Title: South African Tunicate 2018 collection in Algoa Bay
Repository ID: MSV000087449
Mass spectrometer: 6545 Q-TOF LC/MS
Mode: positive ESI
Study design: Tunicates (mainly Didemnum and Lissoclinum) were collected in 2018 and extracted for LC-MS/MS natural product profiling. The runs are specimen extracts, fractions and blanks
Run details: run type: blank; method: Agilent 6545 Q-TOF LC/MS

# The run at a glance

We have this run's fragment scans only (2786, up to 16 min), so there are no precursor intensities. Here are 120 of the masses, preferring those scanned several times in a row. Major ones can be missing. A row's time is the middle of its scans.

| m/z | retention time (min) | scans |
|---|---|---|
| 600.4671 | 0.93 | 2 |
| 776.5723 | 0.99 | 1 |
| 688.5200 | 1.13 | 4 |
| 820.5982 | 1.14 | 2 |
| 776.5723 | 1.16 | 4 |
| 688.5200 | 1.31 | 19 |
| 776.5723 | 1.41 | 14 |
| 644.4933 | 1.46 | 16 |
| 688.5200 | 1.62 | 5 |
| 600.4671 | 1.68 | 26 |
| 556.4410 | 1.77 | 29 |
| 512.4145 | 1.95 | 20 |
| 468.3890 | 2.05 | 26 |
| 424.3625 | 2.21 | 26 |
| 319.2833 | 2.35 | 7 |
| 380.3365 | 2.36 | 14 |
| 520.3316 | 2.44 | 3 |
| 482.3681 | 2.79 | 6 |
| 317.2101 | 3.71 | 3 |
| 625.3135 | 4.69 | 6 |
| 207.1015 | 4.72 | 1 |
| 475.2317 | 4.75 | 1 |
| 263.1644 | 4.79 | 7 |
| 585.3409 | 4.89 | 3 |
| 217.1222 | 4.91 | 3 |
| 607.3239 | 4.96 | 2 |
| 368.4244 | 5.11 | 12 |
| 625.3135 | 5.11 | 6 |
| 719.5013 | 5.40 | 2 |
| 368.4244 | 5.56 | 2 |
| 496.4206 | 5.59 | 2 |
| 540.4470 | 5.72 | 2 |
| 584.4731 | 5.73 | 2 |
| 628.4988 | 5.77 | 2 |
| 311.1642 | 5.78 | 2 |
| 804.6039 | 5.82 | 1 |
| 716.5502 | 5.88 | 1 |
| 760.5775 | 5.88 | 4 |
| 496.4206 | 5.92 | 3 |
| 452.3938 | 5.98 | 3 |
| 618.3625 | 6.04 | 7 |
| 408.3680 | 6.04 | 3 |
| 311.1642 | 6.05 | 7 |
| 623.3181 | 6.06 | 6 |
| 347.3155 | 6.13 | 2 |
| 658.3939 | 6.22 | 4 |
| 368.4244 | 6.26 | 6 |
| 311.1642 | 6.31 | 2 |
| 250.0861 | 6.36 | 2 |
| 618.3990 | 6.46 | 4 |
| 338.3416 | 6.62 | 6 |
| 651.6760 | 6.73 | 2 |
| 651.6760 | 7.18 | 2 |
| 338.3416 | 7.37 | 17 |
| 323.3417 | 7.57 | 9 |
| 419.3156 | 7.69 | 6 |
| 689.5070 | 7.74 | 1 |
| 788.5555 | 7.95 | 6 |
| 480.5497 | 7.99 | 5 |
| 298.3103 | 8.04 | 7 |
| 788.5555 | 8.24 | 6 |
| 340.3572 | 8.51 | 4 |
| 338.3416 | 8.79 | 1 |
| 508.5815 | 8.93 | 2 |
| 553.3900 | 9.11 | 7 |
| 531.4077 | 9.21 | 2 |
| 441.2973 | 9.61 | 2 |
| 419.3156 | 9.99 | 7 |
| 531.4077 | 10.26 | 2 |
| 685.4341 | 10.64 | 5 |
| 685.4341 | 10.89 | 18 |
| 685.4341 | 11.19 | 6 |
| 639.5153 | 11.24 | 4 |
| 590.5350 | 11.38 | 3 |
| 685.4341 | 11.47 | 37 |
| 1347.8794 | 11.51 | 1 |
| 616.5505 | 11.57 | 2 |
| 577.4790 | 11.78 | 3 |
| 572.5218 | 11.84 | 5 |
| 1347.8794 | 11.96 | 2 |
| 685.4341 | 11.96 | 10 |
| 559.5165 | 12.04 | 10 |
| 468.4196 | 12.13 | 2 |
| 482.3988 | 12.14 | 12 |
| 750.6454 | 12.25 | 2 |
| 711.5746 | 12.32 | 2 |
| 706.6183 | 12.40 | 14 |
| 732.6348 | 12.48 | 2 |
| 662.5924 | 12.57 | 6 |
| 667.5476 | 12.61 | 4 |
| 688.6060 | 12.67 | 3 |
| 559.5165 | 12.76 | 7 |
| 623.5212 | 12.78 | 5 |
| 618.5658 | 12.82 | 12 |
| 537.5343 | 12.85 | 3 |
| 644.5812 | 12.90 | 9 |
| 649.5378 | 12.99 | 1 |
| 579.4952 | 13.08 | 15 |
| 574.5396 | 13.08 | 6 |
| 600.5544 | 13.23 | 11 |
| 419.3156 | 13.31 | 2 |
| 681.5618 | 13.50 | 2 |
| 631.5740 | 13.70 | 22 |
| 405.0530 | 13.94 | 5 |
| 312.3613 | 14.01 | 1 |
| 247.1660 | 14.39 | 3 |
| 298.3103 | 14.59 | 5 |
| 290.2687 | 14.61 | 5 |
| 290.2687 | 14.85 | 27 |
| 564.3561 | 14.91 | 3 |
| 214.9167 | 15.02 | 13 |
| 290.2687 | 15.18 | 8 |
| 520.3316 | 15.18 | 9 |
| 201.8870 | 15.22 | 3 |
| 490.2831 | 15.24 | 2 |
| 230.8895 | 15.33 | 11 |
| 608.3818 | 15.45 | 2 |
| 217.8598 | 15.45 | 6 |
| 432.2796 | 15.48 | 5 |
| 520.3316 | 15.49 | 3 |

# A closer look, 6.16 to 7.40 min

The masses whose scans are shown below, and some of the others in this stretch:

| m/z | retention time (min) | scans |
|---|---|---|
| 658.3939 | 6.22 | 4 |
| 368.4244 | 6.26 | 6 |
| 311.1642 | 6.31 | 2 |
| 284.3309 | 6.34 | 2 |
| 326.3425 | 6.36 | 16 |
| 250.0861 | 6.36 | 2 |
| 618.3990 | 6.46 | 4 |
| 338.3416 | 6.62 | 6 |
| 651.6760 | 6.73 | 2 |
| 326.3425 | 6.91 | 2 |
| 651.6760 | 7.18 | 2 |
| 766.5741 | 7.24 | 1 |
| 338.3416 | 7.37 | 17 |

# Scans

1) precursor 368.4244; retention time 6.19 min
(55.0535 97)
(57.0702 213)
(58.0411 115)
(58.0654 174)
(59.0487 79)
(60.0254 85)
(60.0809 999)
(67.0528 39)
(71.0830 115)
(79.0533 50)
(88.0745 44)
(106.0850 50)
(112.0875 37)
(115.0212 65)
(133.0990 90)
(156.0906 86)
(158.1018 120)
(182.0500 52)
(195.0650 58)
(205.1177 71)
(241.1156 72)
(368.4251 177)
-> Ion formula C25H54N+; adduct and structure open. Estimated probability 0.97. Class: Organonitrogen compounds.
Possible structures for C25H54N [M]+ (probability):
- docosyl(trimethyl)azanium, CCCCCCCCCCCCCCCCCCCCCC[N+](C)(C)C (0.29)
- not listed (0.71)
Annotated peaks:
- 55.0535 C4H7+
- 57.0702 C4H9+
- 58.0654 C3H8N+
- 60.0809 C3H10N+
- 368.4251 precursor

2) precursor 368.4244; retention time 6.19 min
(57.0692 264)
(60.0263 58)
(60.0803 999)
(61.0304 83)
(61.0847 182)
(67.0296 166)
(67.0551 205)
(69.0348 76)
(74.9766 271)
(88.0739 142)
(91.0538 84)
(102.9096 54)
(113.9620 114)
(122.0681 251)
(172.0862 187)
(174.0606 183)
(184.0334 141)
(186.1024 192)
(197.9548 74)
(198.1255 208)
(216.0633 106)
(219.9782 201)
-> Ion formula C25H54N+; adduct and structure open. A better scan would help confirm this. Some main peaks are unassigned, so the spectrum may be mixed.

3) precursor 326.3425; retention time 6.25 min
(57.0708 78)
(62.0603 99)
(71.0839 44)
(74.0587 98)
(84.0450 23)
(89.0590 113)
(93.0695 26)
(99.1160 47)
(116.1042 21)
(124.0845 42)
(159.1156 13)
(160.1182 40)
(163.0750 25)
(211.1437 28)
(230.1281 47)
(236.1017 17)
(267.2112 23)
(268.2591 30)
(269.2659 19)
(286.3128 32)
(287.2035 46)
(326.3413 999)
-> Ion formula C21H44NO+; adduct and structure open. A better scan would help confirm this.

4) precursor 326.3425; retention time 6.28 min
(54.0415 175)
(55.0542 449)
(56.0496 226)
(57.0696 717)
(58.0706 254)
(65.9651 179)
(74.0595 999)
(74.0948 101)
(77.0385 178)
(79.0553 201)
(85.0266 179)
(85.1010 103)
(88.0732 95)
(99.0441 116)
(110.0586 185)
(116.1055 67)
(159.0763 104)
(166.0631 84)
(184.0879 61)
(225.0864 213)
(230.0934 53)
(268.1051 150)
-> Ion formula C21H44NO+; adduct and structure open. A better scan would help confirm this. Estimated probability 0.97.
Annotated peaks:
- 55.0542 C4H7+
- 56.0496 C3H6N+
- 57.0696 C4H9+
- 74.0595 C3H8NO+
- 85.1010 C6H13+

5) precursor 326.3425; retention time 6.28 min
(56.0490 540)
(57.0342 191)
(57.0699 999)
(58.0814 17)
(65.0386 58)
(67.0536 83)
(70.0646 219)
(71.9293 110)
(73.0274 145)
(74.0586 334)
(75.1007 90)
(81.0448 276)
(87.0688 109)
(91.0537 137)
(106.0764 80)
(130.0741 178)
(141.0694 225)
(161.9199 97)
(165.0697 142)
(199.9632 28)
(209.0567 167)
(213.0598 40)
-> Ion formula C21H44NO+; adduct and structure open. A better scan would help confirm this. Estimated probability 0.97.
Annotated peaks:
- 56.0490 C3H6N+
- 57.0342 C3H5O+
- 57.0699 C4H9+
- 65.0386 C5H5+
- 67.0536 C5H7+
- 70.0646 C4H8N+

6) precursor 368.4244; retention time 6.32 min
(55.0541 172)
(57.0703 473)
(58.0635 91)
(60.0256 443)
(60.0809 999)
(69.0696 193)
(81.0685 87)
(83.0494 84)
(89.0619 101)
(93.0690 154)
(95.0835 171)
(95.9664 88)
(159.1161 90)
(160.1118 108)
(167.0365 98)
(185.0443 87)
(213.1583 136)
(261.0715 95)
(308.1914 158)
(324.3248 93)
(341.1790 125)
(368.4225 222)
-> Ion formula C25H54N+; adduct and structure open. Estimated probability 0.96.
Possible structures for C25H54N [M]+ (probability):
- docosyl(trimethyl)azanium, CCCCCCCCCCCCCCCCCCCCCC[N+](C)(C)C (0.29)
- not listed (0.71)
Annotated peaks:
- 55.0541 C4H7+
- 57.0703 C4H9+
- 60.0809 C3H10N+
- 69.0696 C5H9+
- 368.4225 precursor

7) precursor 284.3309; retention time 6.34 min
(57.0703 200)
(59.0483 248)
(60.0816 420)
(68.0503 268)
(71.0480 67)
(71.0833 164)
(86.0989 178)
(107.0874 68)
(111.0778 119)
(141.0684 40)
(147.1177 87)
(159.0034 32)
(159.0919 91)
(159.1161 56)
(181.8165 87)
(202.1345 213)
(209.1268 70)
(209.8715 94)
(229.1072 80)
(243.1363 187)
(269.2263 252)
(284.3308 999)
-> Ion formula C19H42N+; adduct and structure open.

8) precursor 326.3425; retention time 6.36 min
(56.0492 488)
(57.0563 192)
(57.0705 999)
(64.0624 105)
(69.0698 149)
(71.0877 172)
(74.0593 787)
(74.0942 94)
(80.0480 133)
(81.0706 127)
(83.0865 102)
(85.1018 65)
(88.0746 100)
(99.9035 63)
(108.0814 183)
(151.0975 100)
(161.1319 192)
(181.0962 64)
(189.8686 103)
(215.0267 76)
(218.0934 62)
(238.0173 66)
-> Ion formula C21H44NO+; adduct and structure open. Estimated probability 1.00.
Annotated peaks:
- 56.0492 C3H6N+
- 57.0705 C4H9+
- 69.0698 C5H9+
- 74.0593 C3H8NO+
- 81.0706 C6H9+
- 85.1018 C6H13+

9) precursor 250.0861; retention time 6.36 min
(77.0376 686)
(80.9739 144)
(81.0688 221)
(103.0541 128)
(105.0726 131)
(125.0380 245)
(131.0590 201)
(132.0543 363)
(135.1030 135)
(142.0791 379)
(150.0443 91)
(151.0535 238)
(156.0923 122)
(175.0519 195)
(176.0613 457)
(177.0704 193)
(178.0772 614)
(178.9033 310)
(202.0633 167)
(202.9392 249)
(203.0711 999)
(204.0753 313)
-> Ion formula C16H12NO2+; adduct and structure open.

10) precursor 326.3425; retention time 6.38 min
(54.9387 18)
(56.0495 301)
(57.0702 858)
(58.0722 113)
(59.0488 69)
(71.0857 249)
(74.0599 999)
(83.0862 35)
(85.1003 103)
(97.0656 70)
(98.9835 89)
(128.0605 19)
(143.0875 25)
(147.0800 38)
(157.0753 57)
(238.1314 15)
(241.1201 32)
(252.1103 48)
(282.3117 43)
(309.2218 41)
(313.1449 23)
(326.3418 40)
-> Ion formula C21H44NO+; adduct and structure open. Estimated probability 1.00.
Annotated peaks:
- 56.0495 C3H6N+
- 57.0702 C4H9+
- 59.0488 C3H7O+
- 71.0857 C5H11+
- 74.0599 C3H8NO+
- 85.1003 C6H13+
- 97.0656 C6H9O+
- 326.3418 precursor

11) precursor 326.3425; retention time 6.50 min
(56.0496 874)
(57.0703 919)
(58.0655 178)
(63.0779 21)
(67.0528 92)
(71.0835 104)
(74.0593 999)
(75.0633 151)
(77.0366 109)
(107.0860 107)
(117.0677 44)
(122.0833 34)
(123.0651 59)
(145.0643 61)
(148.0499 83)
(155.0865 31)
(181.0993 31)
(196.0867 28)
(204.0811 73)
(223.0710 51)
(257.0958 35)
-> Ion formula C21H44NO+; adduct and structure open. Estimated probability 1.00.
Annotated peaks:
- 56.0496 C3H6N+
- 57.0703 C4H9+
- 58.0655 C3H8N+
- 74.0593 C3H8NO+
- 107.0860 C8H11+

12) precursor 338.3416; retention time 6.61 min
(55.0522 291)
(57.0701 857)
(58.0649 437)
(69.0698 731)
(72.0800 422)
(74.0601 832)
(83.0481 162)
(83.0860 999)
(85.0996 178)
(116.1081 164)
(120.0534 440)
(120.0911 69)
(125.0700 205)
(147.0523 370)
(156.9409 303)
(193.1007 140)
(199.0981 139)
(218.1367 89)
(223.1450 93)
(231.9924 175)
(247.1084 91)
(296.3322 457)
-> Ion formula C22H44NO+; adduct and structure open. Estimated probability 0.99.
Annotated peaks:
- 57.0701 C4H9+
- 58.0649 C3H8N+
- 69.0698 C5H9+
- 72.0800 C4H10N+
- 74.0601 C3H8NO+
- 83.0860 C6H11+
- 296.3322 C20H42N+ (loss of C2H2O)

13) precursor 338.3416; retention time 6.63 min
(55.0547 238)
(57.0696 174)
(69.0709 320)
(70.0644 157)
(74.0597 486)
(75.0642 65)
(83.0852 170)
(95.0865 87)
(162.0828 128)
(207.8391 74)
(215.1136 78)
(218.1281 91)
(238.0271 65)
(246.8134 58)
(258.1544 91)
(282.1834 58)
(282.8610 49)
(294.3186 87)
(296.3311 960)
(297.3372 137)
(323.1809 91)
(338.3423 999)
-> Ion formula probably C22H44NO+. Estimated probability 0.81.
Annotated peaks:
- 55.0547 C4H7+
- 57.0696 C4H9+
- 70.0644 C4H8N+
- 74.0597 C3H8NO+
- 83.0852 C6H11+
- 296.3311 C20H42N+ (loss of C2H2O)
- 338.3423 precursor

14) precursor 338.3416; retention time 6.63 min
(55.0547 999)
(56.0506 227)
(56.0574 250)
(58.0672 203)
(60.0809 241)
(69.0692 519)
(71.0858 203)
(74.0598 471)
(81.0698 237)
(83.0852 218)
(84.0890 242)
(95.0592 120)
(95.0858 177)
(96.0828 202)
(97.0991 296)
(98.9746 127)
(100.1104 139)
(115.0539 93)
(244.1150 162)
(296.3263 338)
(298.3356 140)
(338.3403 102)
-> Ion formula C22H44NO+; adduct and structure open. Estimated probability 0.97.
Annotated peaks:
- 55.0547 C4H7+
- 60.0809 C3H10N+
- 69.0692 C5H9+
- 71.0858 C5H11+
- 74.0598 C3H8NO+
- 81.0698 C6H9+
- 83.0852 C6H11+
- 95.0858 C7H11+
- 338.3403 precursor

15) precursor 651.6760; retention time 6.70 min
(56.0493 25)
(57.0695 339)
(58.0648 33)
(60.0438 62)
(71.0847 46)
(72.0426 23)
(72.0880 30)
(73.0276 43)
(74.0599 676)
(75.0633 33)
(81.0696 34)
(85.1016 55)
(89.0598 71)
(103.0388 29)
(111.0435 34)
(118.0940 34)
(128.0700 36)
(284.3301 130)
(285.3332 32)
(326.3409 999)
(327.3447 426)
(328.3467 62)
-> Ion formula C42H87N2O2+; adduct and structure open. Estimated probability 0.98.
Annotated peaks:
- 57.0695 C4H9+
- 60.0438 C2H6NO+
- 71.0847 C5H11+
- 73.0276 C3H5O2+
- 74.0599 C3H8NO+
- 85.1016 C6H13+
- 284.3301 C19H42N+
- 326.3409 C21H44NO+

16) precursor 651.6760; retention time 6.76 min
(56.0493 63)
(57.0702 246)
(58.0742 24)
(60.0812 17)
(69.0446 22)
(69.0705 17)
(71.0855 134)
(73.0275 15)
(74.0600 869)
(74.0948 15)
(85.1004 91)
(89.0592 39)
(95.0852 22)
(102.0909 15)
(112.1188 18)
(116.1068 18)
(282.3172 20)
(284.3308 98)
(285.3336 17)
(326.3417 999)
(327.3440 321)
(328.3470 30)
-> Ion formula C42H87N2O2+; adduct and structure open. Estimated probability 0.98.
Annotated peaks:
- 56.0493 C3H6N+
- 57.0702 C4H9+
- 71.0855 C5H11+
- 74.0600 C3H8NO+
- 85.1004 C6H13+
- 284.3308 C19H42N+
- 326.3417 C21H44NO+

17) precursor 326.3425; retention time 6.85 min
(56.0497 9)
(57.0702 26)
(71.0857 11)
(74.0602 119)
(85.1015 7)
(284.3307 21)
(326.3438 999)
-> C21H44NO+; most likely C21H43NO as [M+H]+. No structure assigned. Estimated probability 0.95.
Possible structures for C21H43NO [M+H]+ (probability):
- N-methyl-N-octadecylacetamide, CCCCCCCCCCCCCCCCCCN(C)C(C)=O (0.29)
- not listed (0.71)
Annotated peaks:
- 56.0497 C3H6N+
- 57.0702 C4H9+
- 71.0857 C5H11+
- 74.0602 C3H8NO+
- 85.1015 C6H13+
- 284.3307 C19H42N+ (loss of C2H2O)
- 326.3438 precursor

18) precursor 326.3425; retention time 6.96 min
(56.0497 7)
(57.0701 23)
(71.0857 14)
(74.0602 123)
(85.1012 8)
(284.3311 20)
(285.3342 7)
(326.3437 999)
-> C21H44NO+; most likely C21H43NO as [M+H]+. No structure assigned. Estimated probability 0.94.
Possible structures for C21H43NO [M+H]+ (probability):
- N-methyl-N-octadecylacetamide, CCCCCCCCCCCCCCCCCCN(C)C(C)=O (0.29)
- not listed (0.71)
Annotated peaks:
- 56.0497 C3H6N+
- 57.0701 C4H9+
- 71.0857 C5H11+
- 74.0602 C3H8NO+
- 85.1012 C6H13+
- 284.3311 C19H42N+ (loss of C2H2O)
- 326.3437 precursor

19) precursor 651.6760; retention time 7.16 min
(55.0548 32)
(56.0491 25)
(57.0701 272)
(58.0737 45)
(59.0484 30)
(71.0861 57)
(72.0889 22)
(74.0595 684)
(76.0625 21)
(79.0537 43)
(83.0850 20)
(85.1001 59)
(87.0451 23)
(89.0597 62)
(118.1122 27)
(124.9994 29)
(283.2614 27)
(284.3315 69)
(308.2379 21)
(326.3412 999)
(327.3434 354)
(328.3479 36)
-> Ion formula C42H87N2O2+; adduct and structure open. Estimated probability 0.98.
Annotated peaks:
- 57.0701 C4H9+
- 71.0861 C5H11+
- 74.0595 C3H8NO+
- 79.0537 C6H7+
- 284.3315 C19H42N+
- 326.3412 C21H44NO+

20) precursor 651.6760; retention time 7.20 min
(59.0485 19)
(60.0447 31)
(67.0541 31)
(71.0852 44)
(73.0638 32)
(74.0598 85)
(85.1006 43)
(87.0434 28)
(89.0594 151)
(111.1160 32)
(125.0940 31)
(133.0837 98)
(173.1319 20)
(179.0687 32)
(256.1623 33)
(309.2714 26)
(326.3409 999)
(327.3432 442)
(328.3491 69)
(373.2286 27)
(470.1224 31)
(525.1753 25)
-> Ion formula C42H87N2O2+; adduct and structure open. Estimated probability 0.98.
Annotated peaks:
- 71.0852 C5H11+
- 74.0598 C3H8NO+
- 85.1006 C6H13+
- 326.3409 C21H44NO+

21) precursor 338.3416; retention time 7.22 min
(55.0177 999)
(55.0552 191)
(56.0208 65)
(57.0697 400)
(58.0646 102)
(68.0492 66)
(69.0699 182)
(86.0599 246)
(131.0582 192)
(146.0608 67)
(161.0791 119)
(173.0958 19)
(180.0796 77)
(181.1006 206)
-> Ion formula probably C22H44NO+. Estimated probability 0.77.
Annotated peaks:
- 55.0177 C3H3O+
- 55.0552 C4H7+
- 57.0697 C4H9+
- 58.0646 C3H8N+
- 68.0492 C4H6N+
- 69.0699 C5H9+
- 86.0599 C4H8NO+

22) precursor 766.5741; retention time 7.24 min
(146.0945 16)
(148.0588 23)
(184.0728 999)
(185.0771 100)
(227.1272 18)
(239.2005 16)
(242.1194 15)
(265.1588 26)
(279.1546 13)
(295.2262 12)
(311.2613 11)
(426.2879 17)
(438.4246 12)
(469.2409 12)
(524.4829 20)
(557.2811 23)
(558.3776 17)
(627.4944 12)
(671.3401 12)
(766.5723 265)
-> Lipid: PC O-36:5 (C44H80NO7P, [M+H]+).
Annotated peaks:
- 184.0728 C5H15NO4P+
- 766.5723 precursor

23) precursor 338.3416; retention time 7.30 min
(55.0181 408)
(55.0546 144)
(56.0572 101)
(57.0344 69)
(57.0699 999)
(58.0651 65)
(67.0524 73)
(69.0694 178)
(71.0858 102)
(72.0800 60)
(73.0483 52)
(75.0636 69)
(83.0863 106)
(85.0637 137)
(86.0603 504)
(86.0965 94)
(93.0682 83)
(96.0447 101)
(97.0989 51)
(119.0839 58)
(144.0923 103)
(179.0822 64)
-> Ion formula C22H44NO+; adduct and structure open. Estimated probability 0.92.
Possible structures for C22H43NO [M+H]+ (probability):
- N-butyloctadec-9-enamide, CCCCCCCCC=CCCCCCCCC(=O)NCCCC (0.13)
- not listed (0.87)
Annotated peaks:
- 55.0181 C3H3O+
- 55.0546 C4H7+
- 57.0344 C3H5O+
- 57.0699 C4H9+
- 58.0651 C3H8N+
- 69.0694 C5H9+
- 71.0858 C5H11+
- 72.0800 C4H10N+
- 83.0863 C6H11+
- 86.0603 C4H8NO+
- 86.0965 C5H12N+

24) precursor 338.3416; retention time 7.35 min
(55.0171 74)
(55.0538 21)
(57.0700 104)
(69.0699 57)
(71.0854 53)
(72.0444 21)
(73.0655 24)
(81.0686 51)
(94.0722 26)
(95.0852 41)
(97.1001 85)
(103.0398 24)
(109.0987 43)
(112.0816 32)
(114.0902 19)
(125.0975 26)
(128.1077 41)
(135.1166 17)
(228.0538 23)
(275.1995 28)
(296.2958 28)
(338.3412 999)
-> Ion formula C22H44NO+; adduct and structure open. Estimated probability 0.98.
Annotated peaks:
- 55.0171 C3H3O+
- 55.0538 C4H7+
- 57.0700 C4H9+
- 69.0699 C5H9+
- 71.0854 C5H11+
- 72.0444 C3H6NO+
- 73.0655 C4H9O+
- 95.0852 C7H11+
- 128.1077 C7H14NO+
- 135.1166 C10H15+
- 296.2958 C19H38NO+ (loss of C3H6)
- 338.3412 precursor

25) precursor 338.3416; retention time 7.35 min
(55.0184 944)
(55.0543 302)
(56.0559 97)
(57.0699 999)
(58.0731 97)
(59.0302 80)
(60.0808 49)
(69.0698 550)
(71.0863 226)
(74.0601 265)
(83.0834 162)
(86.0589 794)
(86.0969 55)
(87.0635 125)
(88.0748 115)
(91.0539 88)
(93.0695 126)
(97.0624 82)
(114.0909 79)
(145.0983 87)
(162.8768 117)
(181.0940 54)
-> Ion formula C22H44NO+; adduct and structure open. Estimated probability 0.95.
Annotated peaks:
- 55.0184 C3H3O+
- 55.0543 C4H7+
- 57.0699 C4H9+
- 60.0808 C3H10N+
- 69.0698 C5H9+
- 71.0863 C5H11+
- 74.0601 C3H8NO+
- 86.0969 C5H12N+
- 88.0748 C4H10NO+
- 91.0539 C7H7+
- 93.0695 C7H9+
- 114.0909 C6H12NO+

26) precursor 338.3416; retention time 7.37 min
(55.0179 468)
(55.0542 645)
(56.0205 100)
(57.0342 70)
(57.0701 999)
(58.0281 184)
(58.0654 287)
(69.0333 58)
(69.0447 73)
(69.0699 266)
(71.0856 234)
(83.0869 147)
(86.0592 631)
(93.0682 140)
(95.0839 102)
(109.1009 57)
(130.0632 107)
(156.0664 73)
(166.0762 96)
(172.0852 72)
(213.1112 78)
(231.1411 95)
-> Ion formula C22H44NO+; adduct and structure open. Estimated probability 0.95.
Annotated peaks:
- 55.0179 C3H3O+
- 55.0542 C4H7+
- 57.0342 C3H5O+
- 57.0701 C4H9+
- 58.0281 C2H4NO+
- 58.0654 C3H8N+
- 69.0333 C4H5O+
- 69.0699 C5H9+
- 71.0856 C5H11+
- 86.0592 C4H8NO+
- 109.1009 C8H13+

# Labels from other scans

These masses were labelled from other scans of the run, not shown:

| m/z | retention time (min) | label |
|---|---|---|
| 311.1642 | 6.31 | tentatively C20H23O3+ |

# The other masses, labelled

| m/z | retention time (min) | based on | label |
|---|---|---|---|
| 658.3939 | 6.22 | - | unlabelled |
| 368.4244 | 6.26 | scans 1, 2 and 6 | C25H54N+ |
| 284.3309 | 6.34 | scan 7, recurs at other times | probably C19H42N+ (perhaps background, or a peak's tail) |
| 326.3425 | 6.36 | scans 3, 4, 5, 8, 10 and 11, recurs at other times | probably C21H44NO+ (perhaps background, or a peak's tail) |
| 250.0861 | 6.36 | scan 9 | probably C16H12NO2+ |
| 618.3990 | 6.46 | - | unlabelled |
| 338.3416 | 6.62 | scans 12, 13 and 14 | C22H44NO+ |
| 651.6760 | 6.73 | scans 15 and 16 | C42H87N2O2+ |
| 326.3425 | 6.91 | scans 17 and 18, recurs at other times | probably C21H43NO [M+H]+ (perhaps background, or a peak's tail) |
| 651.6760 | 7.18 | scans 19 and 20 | C42H87N2O2+ |
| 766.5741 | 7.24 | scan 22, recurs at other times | PC O-36:5, C44H80NO7P [M+H]+ (perhaps background, or a peak's tail) |
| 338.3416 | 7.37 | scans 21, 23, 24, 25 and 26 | tentatively C22H44NO+ |